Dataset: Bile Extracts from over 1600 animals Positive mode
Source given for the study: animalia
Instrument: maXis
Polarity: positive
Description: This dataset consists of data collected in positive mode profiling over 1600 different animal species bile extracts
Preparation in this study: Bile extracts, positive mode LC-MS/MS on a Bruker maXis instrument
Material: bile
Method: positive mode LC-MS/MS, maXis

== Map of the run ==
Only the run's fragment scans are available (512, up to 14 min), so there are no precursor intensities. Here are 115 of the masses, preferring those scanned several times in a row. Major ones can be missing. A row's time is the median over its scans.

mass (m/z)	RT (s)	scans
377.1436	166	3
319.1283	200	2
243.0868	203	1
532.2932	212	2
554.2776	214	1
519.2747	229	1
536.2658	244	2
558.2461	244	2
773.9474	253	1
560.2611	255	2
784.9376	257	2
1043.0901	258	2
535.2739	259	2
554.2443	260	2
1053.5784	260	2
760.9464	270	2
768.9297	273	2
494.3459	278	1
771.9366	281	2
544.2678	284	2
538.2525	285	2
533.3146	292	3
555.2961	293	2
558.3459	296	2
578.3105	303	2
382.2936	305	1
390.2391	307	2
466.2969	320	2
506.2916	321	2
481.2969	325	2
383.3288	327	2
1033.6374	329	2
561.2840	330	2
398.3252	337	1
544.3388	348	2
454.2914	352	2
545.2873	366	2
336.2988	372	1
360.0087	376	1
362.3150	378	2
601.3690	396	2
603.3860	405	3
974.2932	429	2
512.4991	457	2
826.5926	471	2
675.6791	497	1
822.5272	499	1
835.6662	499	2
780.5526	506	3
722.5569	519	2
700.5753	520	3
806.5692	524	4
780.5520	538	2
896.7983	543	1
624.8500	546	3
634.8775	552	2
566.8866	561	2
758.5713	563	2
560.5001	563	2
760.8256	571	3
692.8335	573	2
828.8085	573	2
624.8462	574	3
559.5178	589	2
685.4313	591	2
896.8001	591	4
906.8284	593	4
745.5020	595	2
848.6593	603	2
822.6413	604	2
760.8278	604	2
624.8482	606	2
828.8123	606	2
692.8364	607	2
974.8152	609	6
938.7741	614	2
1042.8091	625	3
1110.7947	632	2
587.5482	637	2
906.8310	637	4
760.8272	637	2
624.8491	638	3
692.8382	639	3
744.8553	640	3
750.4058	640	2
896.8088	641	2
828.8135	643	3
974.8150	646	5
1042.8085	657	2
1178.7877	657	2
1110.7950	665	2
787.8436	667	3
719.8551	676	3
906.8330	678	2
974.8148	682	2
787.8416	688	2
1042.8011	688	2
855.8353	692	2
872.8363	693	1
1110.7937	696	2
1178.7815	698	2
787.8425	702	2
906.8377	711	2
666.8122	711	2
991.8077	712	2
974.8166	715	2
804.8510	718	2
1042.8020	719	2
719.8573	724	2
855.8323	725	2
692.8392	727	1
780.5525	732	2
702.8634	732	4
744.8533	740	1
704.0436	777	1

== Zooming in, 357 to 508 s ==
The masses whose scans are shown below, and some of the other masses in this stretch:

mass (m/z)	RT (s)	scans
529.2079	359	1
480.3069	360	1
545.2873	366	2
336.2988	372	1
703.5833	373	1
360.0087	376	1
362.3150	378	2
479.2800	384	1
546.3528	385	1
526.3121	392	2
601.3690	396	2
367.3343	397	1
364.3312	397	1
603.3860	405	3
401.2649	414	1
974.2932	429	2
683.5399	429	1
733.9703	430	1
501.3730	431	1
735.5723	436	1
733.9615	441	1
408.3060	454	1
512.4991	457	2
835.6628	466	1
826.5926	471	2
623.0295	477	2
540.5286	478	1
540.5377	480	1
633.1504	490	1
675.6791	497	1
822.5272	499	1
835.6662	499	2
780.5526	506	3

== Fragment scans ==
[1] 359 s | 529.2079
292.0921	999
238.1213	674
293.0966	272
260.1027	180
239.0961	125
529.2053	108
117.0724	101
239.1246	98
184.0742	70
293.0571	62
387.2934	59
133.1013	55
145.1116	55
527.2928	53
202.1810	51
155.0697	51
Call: Best structure, with high confidence: Asperphenamate, O=C(NC(COC(=O)C(Cc1ccccc1)NC(=O)c1ccccc1)Cc1ccccc1)c1ccccc1 (C32H30N2O4, [M+Na]+).

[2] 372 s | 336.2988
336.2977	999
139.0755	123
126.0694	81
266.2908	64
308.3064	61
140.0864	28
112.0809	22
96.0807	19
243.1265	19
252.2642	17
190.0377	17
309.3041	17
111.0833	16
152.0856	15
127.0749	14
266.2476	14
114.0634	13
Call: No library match. No confident formula. Mass differences fit CO to 308.3064. Fragments with one fitting formula: 96.0807 C6H10N+.

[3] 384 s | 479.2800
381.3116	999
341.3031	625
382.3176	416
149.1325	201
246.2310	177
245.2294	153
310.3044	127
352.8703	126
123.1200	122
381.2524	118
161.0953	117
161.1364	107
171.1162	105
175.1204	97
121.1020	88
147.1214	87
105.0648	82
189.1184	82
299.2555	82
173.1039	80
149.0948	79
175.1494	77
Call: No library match. No confident formula. Fragments with one fitting formula: 149.1325 C11H17+, 121.1020 C9H13+.

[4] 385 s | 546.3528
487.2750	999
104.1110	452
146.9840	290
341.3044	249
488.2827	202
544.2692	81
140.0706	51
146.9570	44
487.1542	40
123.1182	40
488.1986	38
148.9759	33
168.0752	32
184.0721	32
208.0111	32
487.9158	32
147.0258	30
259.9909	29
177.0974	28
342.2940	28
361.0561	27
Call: The ion is C26H54NNaO7P+. A better scan would help confirm this.

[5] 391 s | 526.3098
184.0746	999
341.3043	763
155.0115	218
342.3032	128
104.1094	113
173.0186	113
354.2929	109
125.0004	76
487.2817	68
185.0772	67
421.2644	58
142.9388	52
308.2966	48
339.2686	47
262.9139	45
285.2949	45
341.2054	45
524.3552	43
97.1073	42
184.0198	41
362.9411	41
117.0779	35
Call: Tentatively the lipid LPS 18:0 (C24H48NO9P, [M+H]+).
Fragment ions:
- 125.0004 C2H6O4P+
- 155.0115 C3H8O5P+
- 184.0746 C5H15NO4P+
- 308.2966 C20H38NO+
- 341.3043 C21H41O3+ loss of C3H8NO6P
- 342.3032 C20H40NO3+ loss of C4H9O6P

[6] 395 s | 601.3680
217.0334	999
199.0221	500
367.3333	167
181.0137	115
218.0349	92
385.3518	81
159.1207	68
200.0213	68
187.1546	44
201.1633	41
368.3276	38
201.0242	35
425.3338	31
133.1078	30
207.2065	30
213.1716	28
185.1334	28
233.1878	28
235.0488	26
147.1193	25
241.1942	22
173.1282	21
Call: Ion C33H54NaO8+, likely [M+Na]+ of C33H54O8; structure open. Class: Steroids and steroid derivatives.
Fragment ions:
- 181.0137 C8H5O5+
- 199.0221 C6H8NaO6+
- 201.1633 C15H21+

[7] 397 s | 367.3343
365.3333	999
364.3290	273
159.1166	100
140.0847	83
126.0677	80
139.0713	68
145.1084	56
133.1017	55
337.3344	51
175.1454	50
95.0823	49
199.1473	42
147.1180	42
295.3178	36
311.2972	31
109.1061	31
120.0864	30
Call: The ion is C27H43+. A better scan would help confirm this. Some main peaks are unassigned, so the spectrum may be mixed.

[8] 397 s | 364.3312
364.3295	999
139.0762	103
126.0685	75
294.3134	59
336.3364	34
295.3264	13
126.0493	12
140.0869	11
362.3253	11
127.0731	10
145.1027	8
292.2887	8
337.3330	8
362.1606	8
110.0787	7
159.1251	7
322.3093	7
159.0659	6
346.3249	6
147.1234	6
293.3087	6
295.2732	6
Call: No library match. No confident formula. Mass differences fit CO to 336.3364. Fragments with one fitting formula: 147.1234 C5H15N4O+.

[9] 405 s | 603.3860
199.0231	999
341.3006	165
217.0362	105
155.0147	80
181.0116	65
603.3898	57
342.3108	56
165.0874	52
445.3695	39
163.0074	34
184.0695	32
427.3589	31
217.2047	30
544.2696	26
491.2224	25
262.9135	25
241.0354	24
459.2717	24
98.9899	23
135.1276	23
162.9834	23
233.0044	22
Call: Tentative composition C33H56NaO8+. A better scan would help confirm this.
Fragment ions:
- 181.0116 C6H6NaO5+
- 199.0231 C8H7O6+
- 603.3898 C33H56NaO8+ (precursor)

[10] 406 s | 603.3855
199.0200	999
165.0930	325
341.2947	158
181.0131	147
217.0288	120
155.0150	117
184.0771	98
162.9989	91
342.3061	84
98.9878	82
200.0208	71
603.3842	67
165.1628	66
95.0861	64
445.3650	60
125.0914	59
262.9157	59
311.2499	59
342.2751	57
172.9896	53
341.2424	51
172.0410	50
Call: Tentative composition C33H56NaO8+. A better scan would help confirm this.

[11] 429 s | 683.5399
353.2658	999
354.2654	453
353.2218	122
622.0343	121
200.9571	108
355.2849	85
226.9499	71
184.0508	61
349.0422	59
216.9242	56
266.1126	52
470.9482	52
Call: Tentative composition C38H76NaO8+. A better scan would help confirm this.
Fragment ions:
- 353.2658 C19H38NaO4+

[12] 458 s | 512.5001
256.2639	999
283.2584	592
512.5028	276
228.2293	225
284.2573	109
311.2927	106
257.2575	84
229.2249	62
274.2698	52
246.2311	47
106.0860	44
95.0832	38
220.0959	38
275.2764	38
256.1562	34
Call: The ion is C32H66NO3+. A better scan would help confirm this.
Fragment ions:
- 106.0860 C4H12NO2+
- 256.2639 C16H34NO+
- 284.2573 C17H34NO2+
- 512.5028 C32H66NO3+ (precursor)

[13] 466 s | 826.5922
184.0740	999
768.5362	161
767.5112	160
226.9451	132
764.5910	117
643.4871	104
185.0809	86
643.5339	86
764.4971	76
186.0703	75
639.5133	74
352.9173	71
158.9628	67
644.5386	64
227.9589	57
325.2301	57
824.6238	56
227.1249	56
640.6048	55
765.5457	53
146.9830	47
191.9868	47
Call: Ion C46H85NO9P+, likely [M+H]+ of C46H84NO9P; structure open. Class: Glycerophospholipids.
Fragment ions:
- 184.0740 C5H15NO4P+
- 185.0809 C9H13O4+
- 639.5133 C38H72O5P+ loss of C8H13NO4
- 640.6048 C43H78NO2+ loss of C3H7O7P
- 765.5457 C44H78O8P+ loss of C2H7NO
- 768.5362 C43H77O9P+•

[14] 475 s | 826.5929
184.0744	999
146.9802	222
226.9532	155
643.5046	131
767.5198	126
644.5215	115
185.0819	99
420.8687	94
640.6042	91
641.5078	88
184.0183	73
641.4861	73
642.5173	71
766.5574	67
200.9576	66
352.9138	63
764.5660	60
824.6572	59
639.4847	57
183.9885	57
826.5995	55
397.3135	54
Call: Ion C46H85NO9P+, likely [M+H]+ of C46H84NO9P; structure open. Class: Glycerophospholipids.
Fragment ions:
- 146.9802 C3HNO6+•
- 184.0744 C5H15NO4P+
- 185.0819 C9H13O4+
- 397.3135 C27H41O2+
- 640.6042 C43H78NO2+ loss of C3H7O7P
- 643.5046 C37H72O6P+ loss of C9H13NO3
- 767.5198 C43H76O9P+ loss of C3H9N
- 826.5995 C46H85NO9P+ (precursor)

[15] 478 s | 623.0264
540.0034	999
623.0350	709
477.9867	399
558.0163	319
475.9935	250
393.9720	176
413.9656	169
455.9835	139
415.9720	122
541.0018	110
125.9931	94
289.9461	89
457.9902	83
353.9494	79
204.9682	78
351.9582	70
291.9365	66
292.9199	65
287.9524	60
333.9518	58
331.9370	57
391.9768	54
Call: Reads as inorganic or metal-containing ion. A better scan would help confirm this.

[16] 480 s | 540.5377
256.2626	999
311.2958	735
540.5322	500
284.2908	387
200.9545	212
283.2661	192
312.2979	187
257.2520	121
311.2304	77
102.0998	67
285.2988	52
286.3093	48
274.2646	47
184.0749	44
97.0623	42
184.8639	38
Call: Tentative composition C34H70NO3+. A better scan would help confirm this.
Fragment ions:
- 256.2626 C16H34NO+
- 286.3093 C18H40NO+
- 311.2958 C20H39O2+
- 540.5322 C34H70NO3+ (precursor)

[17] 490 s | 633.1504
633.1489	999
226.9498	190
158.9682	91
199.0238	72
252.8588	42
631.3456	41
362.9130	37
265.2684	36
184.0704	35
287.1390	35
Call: Reads as siloxane background ion. A better scan would help confirm this.

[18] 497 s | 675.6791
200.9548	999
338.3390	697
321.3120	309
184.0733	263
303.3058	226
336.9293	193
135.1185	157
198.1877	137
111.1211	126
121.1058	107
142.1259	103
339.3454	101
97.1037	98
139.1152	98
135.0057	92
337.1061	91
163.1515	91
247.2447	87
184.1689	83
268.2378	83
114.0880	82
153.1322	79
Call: Tentative composition C44H87N2O2+. A better scan would help confirm this. Some main peaks are unassigned, so the spectrum may be mixed.

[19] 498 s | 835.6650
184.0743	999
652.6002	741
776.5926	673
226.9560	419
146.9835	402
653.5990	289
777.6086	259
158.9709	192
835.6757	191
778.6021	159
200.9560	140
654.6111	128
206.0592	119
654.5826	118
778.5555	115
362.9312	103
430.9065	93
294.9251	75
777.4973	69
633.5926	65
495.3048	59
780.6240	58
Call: Tentative composition C47H93N2NaO6P+.
Fragment ions:
- 146.9835 C4H4O4P+
- 158.9709 C4H2NO4P+•
- 200.9560 C4H3NaO6P+
- 654.5826 C41H77NNaO3+ loss of C6H16NO3P
- 776.5926 C44H84NNaO6P+ loss of C3H9N
- 835.6757 C47H93N2NaO6P+ (precursor)

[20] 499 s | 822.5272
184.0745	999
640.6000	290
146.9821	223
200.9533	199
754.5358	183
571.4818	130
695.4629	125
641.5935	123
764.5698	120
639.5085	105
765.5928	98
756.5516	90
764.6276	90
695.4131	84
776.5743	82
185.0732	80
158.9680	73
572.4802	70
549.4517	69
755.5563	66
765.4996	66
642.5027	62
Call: Tentatively the lipid PS 39:6 (C45H76NO10P, [M+H]+).
Fragment ions:
- 184.0745 C5H15NO4P+
- 549.4517 C34H61O5+
- 642.5027 C40H69NO3P+ loss of C5H8O7
- 695.4629 C39H68O8P+ loss of C6H9NO2

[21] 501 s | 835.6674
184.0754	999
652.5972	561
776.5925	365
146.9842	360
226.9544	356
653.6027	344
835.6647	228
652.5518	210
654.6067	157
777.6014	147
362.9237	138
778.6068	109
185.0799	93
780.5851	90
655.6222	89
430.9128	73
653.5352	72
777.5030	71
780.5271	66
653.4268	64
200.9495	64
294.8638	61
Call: Tentative composition C47H93N2NaO6P+. Class: Sphingolipids.
Fragment ions:
- 146.9842 C4H4O4P+
- 184.0754 C12H10NO+
- 776.5925 C44H84NNaO6P+ loss of C3H9N
- 778.6068 C44H86NNaO6P+ loss of C3H7N
- 835.6647 C47H93N2NaO6P+ (precursor)

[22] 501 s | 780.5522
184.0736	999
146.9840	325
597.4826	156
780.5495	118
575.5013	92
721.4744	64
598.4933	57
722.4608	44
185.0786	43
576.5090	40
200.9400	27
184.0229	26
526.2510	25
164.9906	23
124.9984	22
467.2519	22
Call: Tentative composition C42H80NNaO8P+. Class: Glycerophospholipids.
Fragment ions:
- 146.9840 C4H4O4P+
- 721.4744 C39H71NaO8P+ loss of C3H9N
- 780.5495 C42H80NNaO8P+ (precursor)

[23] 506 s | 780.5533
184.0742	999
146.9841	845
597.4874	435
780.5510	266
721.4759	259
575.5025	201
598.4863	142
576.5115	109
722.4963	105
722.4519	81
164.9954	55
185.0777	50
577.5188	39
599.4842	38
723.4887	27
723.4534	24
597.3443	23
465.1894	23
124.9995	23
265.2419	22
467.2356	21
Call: Tentative composition C42H80NNaO8P+. Class: Glycerophospholipids.
Fragment ions:
- 146.9841 C4H4O4P+
- 721.4759 C39H71NaO8P+ loss of C3H9N
- 780.5510 C42H80NNaO8P+ (precursor)

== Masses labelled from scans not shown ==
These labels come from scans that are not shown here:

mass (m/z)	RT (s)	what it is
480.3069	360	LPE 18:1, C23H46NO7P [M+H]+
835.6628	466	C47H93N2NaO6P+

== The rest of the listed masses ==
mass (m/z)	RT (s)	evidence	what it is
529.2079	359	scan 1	likely Asperphenamate, C32H30N2O4 [M+Na]+
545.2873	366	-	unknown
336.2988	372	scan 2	unknown
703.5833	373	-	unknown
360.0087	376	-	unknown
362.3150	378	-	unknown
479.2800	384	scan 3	unknown
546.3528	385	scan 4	probably C26H54NNaO7P+
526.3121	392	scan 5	tentatively LPS 18:0, C24H48NO9P [M+H]+
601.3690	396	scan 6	probably C33H54O8 [M+Na]+
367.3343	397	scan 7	probably C27H43+ (the spectrum may be mixed)
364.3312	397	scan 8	unknown
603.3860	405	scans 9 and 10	tentatively C33H56NaO8+
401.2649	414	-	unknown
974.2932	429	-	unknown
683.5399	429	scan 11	tentatively C38H76NaO8+
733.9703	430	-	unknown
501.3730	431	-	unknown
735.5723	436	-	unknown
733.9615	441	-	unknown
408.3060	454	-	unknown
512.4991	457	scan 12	probably C32H66NO3+
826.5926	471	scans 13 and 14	probably C46H84NO9P [M+H]+
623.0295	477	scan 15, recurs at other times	probably an inorganic or metal-containing ion (perhaps background, or a peak's tail)
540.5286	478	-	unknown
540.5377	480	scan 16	tentatively C34H70NO3+
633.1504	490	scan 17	probably a siloxane background ion
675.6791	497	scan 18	tentatively C44H87N2O2+ (the spectrum may be mixed)
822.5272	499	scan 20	tentatively PS 39:6, C45H76NO10P [M+H]+
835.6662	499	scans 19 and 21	tentatively C47H93N2NaO6P+
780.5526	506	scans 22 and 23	tentatively C42H80NNaO8P+